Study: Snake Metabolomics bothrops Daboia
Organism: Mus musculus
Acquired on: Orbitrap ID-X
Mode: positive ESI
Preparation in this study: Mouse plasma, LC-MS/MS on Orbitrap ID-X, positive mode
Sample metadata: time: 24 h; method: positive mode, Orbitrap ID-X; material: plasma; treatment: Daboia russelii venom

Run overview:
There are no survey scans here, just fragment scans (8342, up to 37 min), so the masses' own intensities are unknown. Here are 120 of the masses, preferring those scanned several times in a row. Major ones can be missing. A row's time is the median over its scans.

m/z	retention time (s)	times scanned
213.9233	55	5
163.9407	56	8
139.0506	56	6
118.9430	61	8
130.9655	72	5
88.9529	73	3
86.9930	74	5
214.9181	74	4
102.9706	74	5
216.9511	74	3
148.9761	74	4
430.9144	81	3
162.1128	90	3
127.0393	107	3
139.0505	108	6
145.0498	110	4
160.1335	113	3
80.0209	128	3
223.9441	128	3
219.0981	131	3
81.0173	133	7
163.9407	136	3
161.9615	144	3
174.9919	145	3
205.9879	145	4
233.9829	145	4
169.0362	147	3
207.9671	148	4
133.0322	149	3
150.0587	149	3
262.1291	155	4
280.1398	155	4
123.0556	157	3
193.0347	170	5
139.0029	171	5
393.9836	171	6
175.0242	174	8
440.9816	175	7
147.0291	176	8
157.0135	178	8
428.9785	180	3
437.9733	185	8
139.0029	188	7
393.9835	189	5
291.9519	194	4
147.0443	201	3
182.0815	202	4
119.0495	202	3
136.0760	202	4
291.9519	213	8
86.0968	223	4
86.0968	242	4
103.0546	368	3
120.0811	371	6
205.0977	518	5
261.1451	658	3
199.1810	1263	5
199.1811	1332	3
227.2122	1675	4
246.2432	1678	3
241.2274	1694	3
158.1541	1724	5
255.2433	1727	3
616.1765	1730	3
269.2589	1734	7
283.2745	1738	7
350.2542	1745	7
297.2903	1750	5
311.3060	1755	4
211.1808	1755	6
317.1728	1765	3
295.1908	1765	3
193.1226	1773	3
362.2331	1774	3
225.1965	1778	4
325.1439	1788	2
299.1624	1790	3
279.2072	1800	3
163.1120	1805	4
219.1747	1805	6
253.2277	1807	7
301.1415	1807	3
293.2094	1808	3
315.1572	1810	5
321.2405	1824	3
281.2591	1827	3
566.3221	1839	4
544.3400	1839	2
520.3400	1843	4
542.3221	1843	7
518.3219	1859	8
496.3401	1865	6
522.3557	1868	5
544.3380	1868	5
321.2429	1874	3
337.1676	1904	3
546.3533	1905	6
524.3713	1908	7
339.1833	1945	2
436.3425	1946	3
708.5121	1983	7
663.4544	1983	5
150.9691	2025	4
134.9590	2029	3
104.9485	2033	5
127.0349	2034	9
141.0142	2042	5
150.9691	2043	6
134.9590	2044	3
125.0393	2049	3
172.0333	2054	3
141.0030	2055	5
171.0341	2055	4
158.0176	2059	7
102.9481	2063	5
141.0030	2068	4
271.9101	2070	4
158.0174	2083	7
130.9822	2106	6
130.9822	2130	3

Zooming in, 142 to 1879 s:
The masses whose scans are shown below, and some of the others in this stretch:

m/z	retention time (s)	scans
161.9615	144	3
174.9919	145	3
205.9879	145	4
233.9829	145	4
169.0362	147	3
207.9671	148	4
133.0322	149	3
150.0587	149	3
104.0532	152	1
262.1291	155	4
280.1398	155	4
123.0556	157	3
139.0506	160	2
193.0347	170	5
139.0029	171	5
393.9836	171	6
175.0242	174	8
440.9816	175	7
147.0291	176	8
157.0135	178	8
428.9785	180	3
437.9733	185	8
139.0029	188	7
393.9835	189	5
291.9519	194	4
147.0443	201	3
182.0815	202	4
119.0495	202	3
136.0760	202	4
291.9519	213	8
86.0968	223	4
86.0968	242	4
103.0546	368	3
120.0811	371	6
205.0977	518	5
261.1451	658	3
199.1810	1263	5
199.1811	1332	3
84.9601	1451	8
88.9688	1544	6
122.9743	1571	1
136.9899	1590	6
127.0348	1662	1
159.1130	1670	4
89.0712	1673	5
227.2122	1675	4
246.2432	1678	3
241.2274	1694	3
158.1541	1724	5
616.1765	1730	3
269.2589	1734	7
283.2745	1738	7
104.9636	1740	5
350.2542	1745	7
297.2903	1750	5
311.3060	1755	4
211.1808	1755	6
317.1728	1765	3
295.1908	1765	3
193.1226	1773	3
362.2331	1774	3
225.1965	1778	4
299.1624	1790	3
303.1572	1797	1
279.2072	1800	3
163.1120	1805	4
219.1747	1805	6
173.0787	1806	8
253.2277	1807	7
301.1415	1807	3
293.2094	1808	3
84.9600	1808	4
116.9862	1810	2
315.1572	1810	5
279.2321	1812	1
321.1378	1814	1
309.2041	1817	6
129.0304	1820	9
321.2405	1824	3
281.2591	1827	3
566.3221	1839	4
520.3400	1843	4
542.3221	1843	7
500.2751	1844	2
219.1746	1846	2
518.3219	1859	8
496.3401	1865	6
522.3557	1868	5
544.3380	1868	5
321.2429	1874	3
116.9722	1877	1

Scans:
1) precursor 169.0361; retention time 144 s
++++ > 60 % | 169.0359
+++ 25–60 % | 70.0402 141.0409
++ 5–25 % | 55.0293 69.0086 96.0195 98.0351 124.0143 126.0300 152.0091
C5H4N4O3, seen as [M+H]+. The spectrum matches Uric acid, O=c1[nH]c(=O)c2[nH]c(=O)[nH]c2[nH]1 (MSI level 2). Class: Organoheterocyclic compounds > Imidazopyrimidines.
Peaks: 55.0293 C2H3N2+ | 69.0086 C2HN2O+ | 96.0195 C3H2N3O+ | 98.0351 C3H4N3O+ | 124.0143 C4H2N3O2+ | 126.0300 C4H4N3O2+ | 141.0409 C4H5N4O2+ | 169.0359 C5H5N4O3+ precursor

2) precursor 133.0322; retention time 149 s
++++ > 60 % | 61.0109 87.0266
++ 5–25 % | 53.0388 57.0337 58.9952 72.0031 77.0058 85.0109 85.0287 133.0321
Likely formula C5H8O2S ([M+H]+, ion C5H9O2S+). Estimated probability 0.92.
Chance of each structure for C5H8O2S [M+H]+: 3-methylsulfanyloxolan-2-one, CSC1CCOC1=O: 0.42 | something else: 0.58
Peaks: 53.0388 C4H5+ | 57.0337 C3H5O+ | 58.9952 C2H3S+ | 61.0109 C2H5S+ | 77.0058 C2H5OS+ | 85.0109 C4H5S+ | 85.0287 C4H5O2+ | 87.0266 C4H7S+ | 133.0321 C5H9O2S+ precursor

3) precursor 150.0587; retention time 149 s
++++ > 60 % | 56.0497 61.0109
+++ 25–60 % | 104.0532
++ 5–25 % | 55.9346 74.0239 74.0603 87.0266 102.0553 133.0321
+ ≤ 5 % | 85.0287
Methionine, C5H11NO2S, [M+H]+, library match (level 2). SMILES O=C(O)C(N)CCSC. Class: Organic acids and derivatives > Carboxylic acids and derivatives.
Peaks: 56.0497 C3H6N+ | 61.0109 C2H5S+ | 74.0239 C2H4NO2+ | 74.0603 C3H8NO+ | 85.0287 C4H5O2+ | 87.0266 C4H7S+ | 102.0553 C4H8NO2+ | 104.0532 C4H10NS+ | 133.0321 C5H9O2S+

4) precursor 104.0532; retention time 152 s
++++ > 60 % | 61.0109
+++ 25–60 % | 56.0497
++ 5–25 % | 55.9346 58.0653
Composition C4H10NS+; not identified further. May be an in-source fragment. Estimated probability 1.00.
Peaks: 56.0497 C3H6N+ | 58.0653 C3H8N+ | 61.0109 C2H5S+

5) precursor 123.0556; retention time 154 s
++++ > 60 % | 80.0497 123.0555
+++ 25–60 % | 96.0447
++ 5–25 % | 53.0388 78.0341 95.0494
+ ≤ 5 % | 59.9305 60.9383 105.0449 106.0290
Putatively Nicotinamide (C6H6N2O, [M+H]+): NC(=O)c1cccnc1 The isomer Isonicotinamide (NC(=O)c1ccncc1) fits about as well. (Organoheterocyclic compounds / Pyridines and derivatives).
Peaks: 53.0388 C4H5+ | 78.0341 C5H4N+ | 80.0497 C5H6N+ | 96.0447 C5H6NO+ | 105.0449 C6H5N2+ | 106.0290 C6H4NO+ | 123.0555 C6H7N2O+ precursor

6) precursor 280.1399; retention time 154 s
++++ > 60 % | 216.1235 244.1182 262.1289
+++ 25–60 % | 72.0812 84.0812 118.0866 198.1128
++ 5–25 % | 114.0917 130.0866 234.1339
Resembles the [M+H]+ spectrum of a known compound (CC(C)(C)C(N)C(=O)OCC(=O)C(O)C(O)C(O)CO, m/z 294.1547); the precursor differs by -CH2. That gives C11H21NO7 ([M+H]+). Reads as one CH2 fewer (demethylated form or lower homolog). The scaffold is a hypothesis.
Peaks: 72.0812 C4H10N+ | 84.0812 C5H10N+ | 114.0917 C6H12NO+ | 118.0866 C5H12NO2+ | 130.0866 C6H12NO2+ | 198.1128 C10H16NO3+ | 216.1235 C10H18NO4+ | 234.1339 C10H20NO5+ | 244.1182 C11H18NO5+ | 262.1289 C11H20NO6+

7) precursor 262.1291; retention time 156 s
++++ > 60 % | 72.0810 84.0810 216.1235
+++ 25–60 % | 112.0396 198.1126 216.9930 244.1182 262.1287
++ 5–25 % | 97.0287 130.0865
Elutes with scan 6, and the two masses fit one molecule, C11H21NO7, as [M+H]+ there and [M+H-H2O]+ here. The ion is then C11H20NO6+.
Peaks: 72.0810 C4H10N+ | 84.0810 C5H10N+ | 97.0287 C5H5O2+ | 112.0396 C5H6NO2+ | 130.0865 C6H12NO2+ | 198.1126 C10H16NO3+ | 216.1235 C10H18NO4+ | 244.1182 C11H18NO5+ | 262.1287 C11H20NO6+ precursor

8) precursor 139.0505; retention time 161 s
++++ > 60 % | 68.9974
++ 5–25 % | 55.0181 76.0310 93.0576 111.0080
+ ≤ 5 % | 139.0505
Likely formula C6H6N2O2 ([M+H]+, ion C6H7N2O2+). Estimated probability 0.97.
Chance of each structure for C6H6N2O2 [M+H]+: 3-Nitroaniline, Nc1cccc([N+](=O)[O-])c1: 0.41 | 4-Nitroaniline, Nc1ccc([N+](=O)[O-])cc1: 0.11 | something else: 0.48
Peaks: 55.0181 C3H3O+ | 68.9974 C3HO2+ | 139.0505 C6H7N2O2+ precursor

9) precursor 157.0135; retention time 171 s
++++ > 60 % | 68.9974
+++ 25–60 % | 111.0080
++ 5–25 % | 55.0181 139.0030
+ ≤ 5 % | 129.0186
Composition C6H5O5+; not identified further. Estimated probability 1.00.
Peaks: 55.0181 C3H3O+ | 68.9974 C3HO2+ | 111.0080 C5H3O3+

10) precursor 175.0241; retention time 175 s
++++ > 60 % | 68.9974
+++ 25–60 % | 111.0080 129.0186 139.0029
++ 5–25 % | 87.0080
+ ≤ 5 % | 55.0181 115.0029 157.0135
Composition C6H7O6+; not identified further. Estimated probability 1.00. Class: Carboxylic acids and derivatives.
Peaks: 68.9974 C3HO2+ | 87.0080 C3H3O3+ | 111.0080 C5H3O3+ | 115.0029 C4H3O4+ | 129.0186 C5H5O4+ | 157.0135 C6H5O5+

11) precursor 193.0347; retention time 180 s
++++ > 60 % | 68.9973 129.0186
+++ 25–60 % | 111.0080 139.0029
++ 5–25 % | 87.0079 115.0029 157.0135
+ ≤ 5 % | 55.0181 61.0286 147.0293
C6H8O7, seen as [M+H]+. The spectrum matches Citric acid, O=C(O)CC(O)(CC(=O)O)C(=O)O (MSI level 2). Belongs to Organic acids and derivatives > Carboxylic acids and derivatives.
Peaks: 68.9973 C3HO2+ | 87.0079 C3H3O3+ | 111.0080 C5H3O3+ | 115.0029 C4H3O4+ | 129.0186 C5H5O4+ | 157.0135 C6H5O5+

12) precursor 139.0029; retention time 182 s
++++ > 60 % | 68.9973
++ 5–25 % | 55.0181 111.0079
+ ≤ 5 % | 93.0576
Composition C6H3O4+; not identified further. May be an in-source fragment. Estimated probability 0.97.
Peaks: 55.0181 C3H3O+ | 68.9973 C3HO2+ | 111.0079 C5H3O3+

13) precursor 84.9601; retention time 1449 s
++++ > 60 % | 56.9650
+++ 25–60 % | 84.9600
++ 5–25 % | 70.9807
Reads as calcium adduct ion (CaCHO2+). Estimated probability 0.93.

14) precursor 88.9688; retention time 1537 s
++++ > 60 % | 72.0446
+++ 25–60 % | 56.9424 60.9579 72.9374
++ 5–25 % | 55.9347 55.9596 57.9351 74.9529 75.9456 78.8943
Likely inorganic or metal-containing ion. Estimated probability 0.80.

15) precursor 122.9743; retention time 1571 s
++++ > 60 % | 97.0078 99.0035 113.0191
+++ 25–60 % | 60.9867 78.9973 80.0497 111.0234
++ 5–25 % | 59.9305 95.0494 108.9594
Not annotated.

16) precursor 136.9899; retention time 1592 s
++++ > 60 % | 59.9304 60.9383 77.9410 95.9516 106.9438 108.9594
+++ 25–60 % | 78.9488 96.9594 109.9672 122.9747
Likely inorganic or metal-containing ion. Estimated probability 0.80.

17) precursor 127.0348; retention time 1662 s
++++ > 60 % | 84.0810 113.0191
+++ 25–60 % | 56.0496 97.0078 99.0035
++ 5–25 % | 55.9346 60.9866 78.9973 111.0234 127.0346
Neutral losses: C2H4 to 99.0035.

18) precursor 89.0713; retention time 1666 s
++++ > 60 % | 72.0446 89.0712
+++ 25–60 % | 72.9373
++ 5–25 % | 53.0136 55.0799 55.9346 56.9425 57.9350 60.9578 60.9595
Likely formula C3H8N2O ([M+H]+, ion C3H9N2O+).

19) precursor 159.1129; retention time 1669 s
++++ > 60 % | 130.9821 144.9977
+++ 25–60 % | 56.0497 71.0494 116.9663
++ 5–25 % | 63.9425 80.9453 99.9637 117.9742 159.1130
No annotation.

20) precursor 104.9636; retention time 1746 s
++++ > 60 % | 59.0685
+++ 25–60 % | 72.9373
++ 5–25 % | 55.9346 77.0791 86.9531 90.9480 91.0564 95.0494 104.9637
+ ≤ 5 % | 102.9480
Neutral losses: CH4O to 72.9373.

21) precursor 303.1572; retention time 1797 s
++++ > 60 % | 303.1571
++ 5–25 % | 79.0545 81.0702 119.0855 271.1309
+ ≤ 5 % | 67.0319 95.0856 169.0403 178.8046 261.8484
Tentative composition C16H24NaO4+. Estimated probability 0.88.
Chance of each structure for C16H24O4 [M+Na]+: 5(6)-dihydro-6-methoxyterrecyclic acid A, COCC1C(=O)CC2C3CCC(C(=O)O)C12CC3(C)C: 0.10 | something else: 0.90
Peaks: 79.0545 C6H7+ | 81.0702 C6H9+ | 95.0856 C7H11+ | 119.0855 C9H11+ | 271.1309 C15H20NaO3+ | 303.1571 C16H24NaO4+ precursor

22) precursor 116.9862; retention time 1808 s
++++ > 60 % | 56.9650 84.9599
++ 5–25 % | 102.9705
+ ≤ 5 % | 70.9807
Likely inorganic or metal-containing ion. Estimated probability 0.80.

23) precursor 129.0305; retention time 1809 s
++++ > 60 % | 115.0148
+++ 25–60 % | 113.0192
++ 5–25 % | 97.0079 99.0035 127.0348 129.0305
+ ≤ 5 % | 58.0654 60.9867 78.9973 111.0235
Reads as magnesium adduct ion (MgC6H5N2+). Estimated probability 0.94.

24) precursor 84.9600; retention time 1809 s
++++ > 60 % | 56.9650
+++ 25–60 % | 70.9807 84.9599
Reads as calcium adduct ion (CaCHO2+). Estimated probability 0.93.

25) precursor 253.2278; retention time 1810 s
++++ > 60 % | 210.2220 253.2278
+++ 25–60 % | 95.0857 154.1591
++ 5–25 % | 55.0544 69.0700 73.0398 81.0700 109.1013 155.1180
Tentative composition C15H29N2O+. This scan alone may not settle the call. Estimated probability 0.79.
Peaks: 55.0544 C4H7+ | 69.0700 C5H9+ | 73.0398 C2H5N2O+ | 81.0700 C6H9+ | 95.0857 C7H11+ | 109.1013 C8H13+ | 154.1591 C10H20N+ | 155.1180 C8H15N2O+ | 210.2220 C14H28N+ | 253.2278 C15H29N2O+ precursor

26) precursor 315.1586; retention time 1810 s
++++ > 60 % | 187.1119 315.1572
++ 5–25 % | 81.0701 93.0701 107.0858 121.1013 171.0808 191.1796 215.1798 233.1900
Likely formula C17H24O4 ([M+Na]+, ion C17H24NaO4+). This scan alone may not settle the call. Estimated probability 0.74.
Peaks: 81.0701 C6H9+ | 93.0701 C7H9+ | 107.0858 C8H11+ | 121.1013 C9H13+ | 171.0808 C12H11O+ | 187.1119 C13H15O+ | 191.1796 C14H23+ | 315.1572 C17H24NaO4+ precursor

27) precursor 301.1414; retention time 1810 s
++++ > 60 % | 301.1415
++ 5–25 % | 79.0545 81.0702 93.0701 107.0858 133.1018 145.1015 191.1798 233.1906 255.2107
Likely formula C16H22O4 ([M+Na]+, ion C16H22NaO4+). Estimated probability 0.82.
Chance of each structure for C16H22O4 [M+Na]+: Dibutyl phthalate, CCCCOC(=O)c1ccccc1C(=O)OCCCC: 0.13 | Dibutyl terephthalate, CCCCOC(=O)c1ccc(C(=O)OCCCC)cc1: 0.11 | Diisobutyl phthalate, CC(C)COC(=O)c1ccccc1C(=O)OCC(C)C: 0.05 | butyl 3-(4-hydroxyphenyl)-2-propoxyprop-2-enoate, CCCCOC(=O)C(=Cc1ccc(O)cc1)OCCC: 0.05 | bis(2-methylpropyl) benzene-1,4-dicarboxylate, CC(C)COC(=O)c1ccc(C(=O)OCC(C)C)cc1: 0.04 | something else: 0.62
Peaks: 79.0545 C6H7+ | 81.0702 C6H9+ | 93.0701 C7H9+ | 107.0858 C8H11+ | 133.1018 C10H13+ | 145.1015 C11H13+ | 301.1415 C16H22NaO4+ precursor

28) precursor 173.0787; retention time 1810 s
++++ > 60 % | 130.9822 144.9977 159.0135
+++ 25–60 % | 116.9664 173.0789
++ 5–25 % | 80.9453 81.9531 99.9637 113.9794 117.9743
Tentative composition C6H14NaO4+. Some main peaks are unassigned, so the spectrum may be mixed.

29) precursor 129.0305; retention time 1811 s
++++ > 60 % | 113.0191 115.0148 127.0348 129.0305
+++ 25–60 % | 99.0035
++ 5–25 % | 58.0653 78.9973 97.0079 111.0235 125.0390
Reads as magnesium adduct ion (MgC6H5N2+). Estimated probability 0.94.

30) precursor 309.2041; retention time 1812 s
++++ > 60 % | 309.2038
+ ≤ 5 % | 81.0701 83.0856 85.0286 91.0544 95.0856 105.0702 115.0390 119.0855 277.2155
Tentative composition C16H30NaO4+. Estimated probability 0.52.
Peaks: 81.0701 C6H9+ | 83.0856 C6H11+ | 85.0286 C4H5O2+ | 91.0544 C7H7+ | 95.0856 C7H11+ | 105.0702 C8H9+ | 115.0390 C5H7O3+ | 119.0855 C9H11+ | 309.2038 C16H30NaO4+ precursor

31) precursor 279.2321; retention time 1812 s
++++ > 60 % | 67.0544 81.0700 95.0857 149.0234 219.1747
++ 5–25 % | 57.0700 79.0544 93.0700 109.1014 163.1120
Composition C18H31O2+; not identified further. Estimated probability 1.00. Class: Fatty Acyls.
Peaks: 57.0700 C4H9+ | 67.0544 C5H7+ | 79.0544 C6H7+ | 81.0700 C6H9+ | 93.0700 C7H9+ | 95.0857 C7H11+ | 109.1014 C8H13+ | 163.1120 C11H15O+ | 219.1747 C15H23O+

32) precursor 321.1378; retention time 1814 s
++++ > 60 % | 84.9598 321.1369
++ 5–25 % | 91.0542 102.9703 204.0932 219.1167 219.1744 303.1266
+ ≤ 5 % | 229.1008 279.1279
Neutral losses: H2O to 303.1266.

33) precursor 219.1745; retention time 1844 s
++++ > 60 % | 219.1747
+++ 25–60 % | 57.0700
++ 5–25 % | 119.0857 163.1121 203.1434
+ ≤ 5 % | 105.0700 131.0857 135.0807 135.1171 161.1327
[M+H-H2O]+ of C15H24O2; best candidate, uncertain: 3,5-Di-tert-butyl-4-hydroxybenzyl alcohol, CC(C)(C)c1cc(CO)cc(C(C)(C)C)c1O. Estimated probability 0.53. Class: Benzene and substituted derivatives.
Chance of each structure: 3,5-Di-tert-butyl-4-hydroxybenzyl alcohol, CC(C)(C)c1cc(CO)cc(C(C)(C)C)c1O as [M+H-H2O]+: 0.53 | C=C1C=C(C(C)(C)C)C(=O)C(C(C)(C)C)=C1 as [M+H]+: 0.05 | something else: 0.42
Peaks: 57.0700 C4H9+ | 105.0700 C8H9+ | 119.0857 C9H11+ | 131.0857 C10H11+ | 135.0807 C9H11O+ | 135.1171 C10H15+ | 161.1327 C12H17+ | 163.1121 C11H15O+ | 203.1434 C14H19O+ | 219.1747 C15H23O+ precursor

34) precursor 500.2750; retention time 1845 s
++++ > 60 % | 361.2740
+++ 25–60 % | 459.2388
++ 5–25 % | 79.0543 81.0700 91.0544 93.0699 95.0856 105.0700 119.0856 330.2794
[M+Na]+ of LPE 18:2, C23H44NO7P. This scan alone may not settle the call. Estimated probability 0.90.
Peaks: 79.0543 C6H7+ | 81.0700 C6H9+ | 91.0544 C7H7+ | 93.0699 C7H9+ | 95.0856 C7H11+ | 105.0700 C8H9+ | 119.0856 C9H11+ | 330.2794 C22H36NO+

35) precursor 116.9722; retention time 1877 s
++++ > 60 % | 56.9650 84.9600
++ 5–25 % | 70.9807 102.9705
Likely inorganic or metal-containing ion. Estimated probability 0.80.

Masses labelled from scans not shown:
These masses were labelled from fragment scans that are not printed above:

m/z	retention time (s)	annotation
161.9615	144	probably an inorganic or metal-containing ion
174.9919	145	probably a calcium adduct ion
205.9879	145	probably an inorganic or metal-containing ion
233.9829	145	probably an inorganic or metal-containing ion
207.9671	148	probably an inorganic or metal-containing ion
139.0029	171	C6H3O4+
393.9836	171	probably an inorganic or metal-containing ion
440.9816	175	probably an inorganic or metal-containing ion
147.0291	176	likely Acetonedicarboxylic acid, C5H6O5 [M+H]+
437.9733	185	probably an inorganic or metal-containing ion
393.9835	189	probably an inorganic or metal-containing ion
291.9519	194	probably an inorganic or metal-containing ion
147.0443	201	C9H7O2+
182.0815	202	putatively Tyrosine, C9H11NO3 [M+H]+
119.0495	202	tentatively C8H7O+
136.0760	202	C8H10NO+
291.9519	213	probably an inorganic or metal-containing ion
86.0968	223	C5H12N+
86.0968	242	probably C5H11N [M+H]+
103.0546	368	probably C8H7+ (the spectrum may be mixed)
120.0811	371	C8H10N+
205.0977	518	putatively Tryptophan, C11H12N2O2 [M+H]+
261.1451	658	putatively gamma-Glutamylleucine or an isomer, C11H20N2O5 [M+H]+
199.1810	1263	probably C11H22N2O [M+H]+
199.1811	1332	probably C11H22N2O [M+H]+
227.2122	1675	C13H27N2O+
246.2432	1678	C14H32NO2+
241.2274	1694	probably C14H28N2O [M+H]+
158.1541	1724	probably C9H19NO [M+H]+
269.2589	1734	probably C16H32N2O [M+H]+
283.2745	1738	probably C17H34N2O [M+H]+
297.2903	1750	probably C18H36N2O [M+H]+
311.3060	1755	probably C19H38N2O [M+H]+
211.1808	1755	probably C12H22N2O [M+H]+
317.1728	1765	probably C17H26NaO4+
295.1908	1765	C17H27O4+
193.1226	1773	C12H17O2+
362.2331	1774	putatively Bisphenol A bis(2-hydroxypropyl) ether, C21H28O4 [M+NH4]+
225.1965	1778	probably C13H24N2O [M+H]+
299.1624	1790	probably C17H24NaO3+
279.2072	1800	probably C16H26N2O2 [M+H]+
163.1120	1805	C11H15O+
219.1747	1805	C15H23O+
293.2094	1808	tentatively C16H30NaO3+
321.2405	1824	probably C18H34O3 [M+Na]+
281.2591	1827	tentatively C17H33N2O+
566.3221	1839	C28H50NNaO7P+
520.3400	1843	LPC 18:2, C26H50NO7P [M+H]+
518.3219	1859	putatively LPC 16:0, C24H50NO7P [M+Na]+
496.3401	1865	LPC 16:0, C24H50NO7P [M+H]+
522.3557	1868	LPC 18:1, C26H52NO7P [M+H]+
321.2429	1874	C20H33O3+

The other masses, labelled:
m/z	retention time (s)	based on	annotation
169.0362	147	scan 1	putatively Uric acid, C5H4N4O3 [M+H]+
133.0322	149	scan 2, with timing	probably [M+H-NH3]+ of the molecule that gives 150.0587 (putatively Methionine)
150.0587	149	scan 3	putatively Methionine, C5H11NO2S [M+H]+
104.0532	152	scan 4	C4H10NS+
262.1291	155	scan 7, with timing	probably [M+H-H2O]+ of the molecule that gives 280.1398 (C11H21NO7)
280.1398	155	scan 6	probably C11H21NO7 [M+H]+
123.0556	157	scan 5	putatively Nicotinamide or an isomer, C6H6N2O [M+H]+
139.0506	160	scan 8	probably C6H6N2O2 [M+H]+
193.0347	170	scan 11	putatively Citric acid, C6H8O7 [M+H]+
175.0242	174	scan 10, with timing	probably [M+H-H2O]+ of the molecule that gives 193.0347 (putatively Citric acid)
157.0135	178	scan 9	C6H5O5+
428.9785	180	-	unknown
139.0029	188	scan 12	C6H3O4+
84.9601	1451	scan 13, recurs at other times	probably a calcium adduct ion (perhaps background, or a peak's tail)
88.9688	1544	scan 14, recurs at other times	probably an inorganic or metal-containing ion (perhaps background, or a peak's tail)
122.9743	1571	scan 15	unknown
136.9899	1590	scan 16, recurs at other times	probably an inorganic or metal-containing ion (perhaps background, or a peak's tail)
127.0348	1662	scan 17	unknown
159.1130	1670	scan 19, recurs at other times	unknown (perhaps background, or a peak's tail)
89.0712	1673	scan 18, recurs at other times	probably C3H8N2O [M+H]+ (perhaps background, or a peak's tail)
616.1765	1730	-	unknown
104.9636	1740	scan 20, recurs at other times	unknown (perhaps background, or a peak's tail)
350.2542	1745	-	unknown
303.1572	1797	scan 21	tentatively C16H24NaO4+
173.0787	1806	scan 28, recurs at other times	tentatively C6H14NaO4+ (the spectrum may be mixed) (perhaps background, or a peak's tail)
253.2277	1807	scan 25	tentatively C15H29N2O+
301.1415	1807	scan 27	probably C16H22O4 [M+Na]+
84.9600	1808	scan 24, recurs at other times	probably a calcium adduct ion (perhaps background, or a peak's tail)
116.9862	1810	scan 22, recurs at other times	probably an inorganic or metal-containing ion (perhaps background, or a peak's tail)
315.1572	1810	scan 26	probably C17H24O4 [M+Na]+
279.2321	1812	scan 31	C18H31O2+
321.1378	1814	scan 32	unknown
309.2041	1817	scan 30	tentatively C16H30NaO4+
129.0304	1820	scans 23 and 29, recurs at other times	probably a magnesium adduct ion (perhaps background, or a peak's tail)
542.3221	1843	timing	probably [M+Na]+ of the molecule that gives 520.3400 (LPC 18:2)
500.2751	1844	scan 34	likely LPE 18:2, C23H44NO7P [M+Na]+
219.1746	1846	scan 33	tentatively 3,5-Di-tert-butyl-4-hydroxybenzyl alcohol, C15H24O2 [M+H-H2O]+, usually a lab contaminant
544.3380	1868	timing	probably [M+Na]+ of the molecule that gives 522.3557 (LPC 18:1)
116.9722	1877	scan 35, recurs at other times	probably an inorganic or metal-containing ion (perhaps background, or a peak's tail)

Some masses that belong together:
- At 149 s, 2 masses probably come from one molecule, putatively Methionine (C5H11NO2S): 150.0587 [M+H]+ and 133.0322 [M+H-NH3]+.
- At 155 s, 2 masses probably come from one molecule, C11H21NO7: 280.1398 [M+H]+ and 262.1291 [M+H-H2O]+.
- At 170 s, 2 masses probably come from one molecule, putatively Citric acid (C6H8O7): 193.0347 [M+H]+ and 175.0242 [M+H-H2O]+.
- At 1843 s, 2 masses probably come from one molecule, LPC 18:2 (C26H50NO7P): 520.3400 [M+H]+ and 542.3221 [M+Na]+.
- At 1868 s, 2 masses probably come from one molecule, LPC 18:1 (C26H52NO7P): 522.3557 [M+H]+ and 544.3380 [M+Na]+.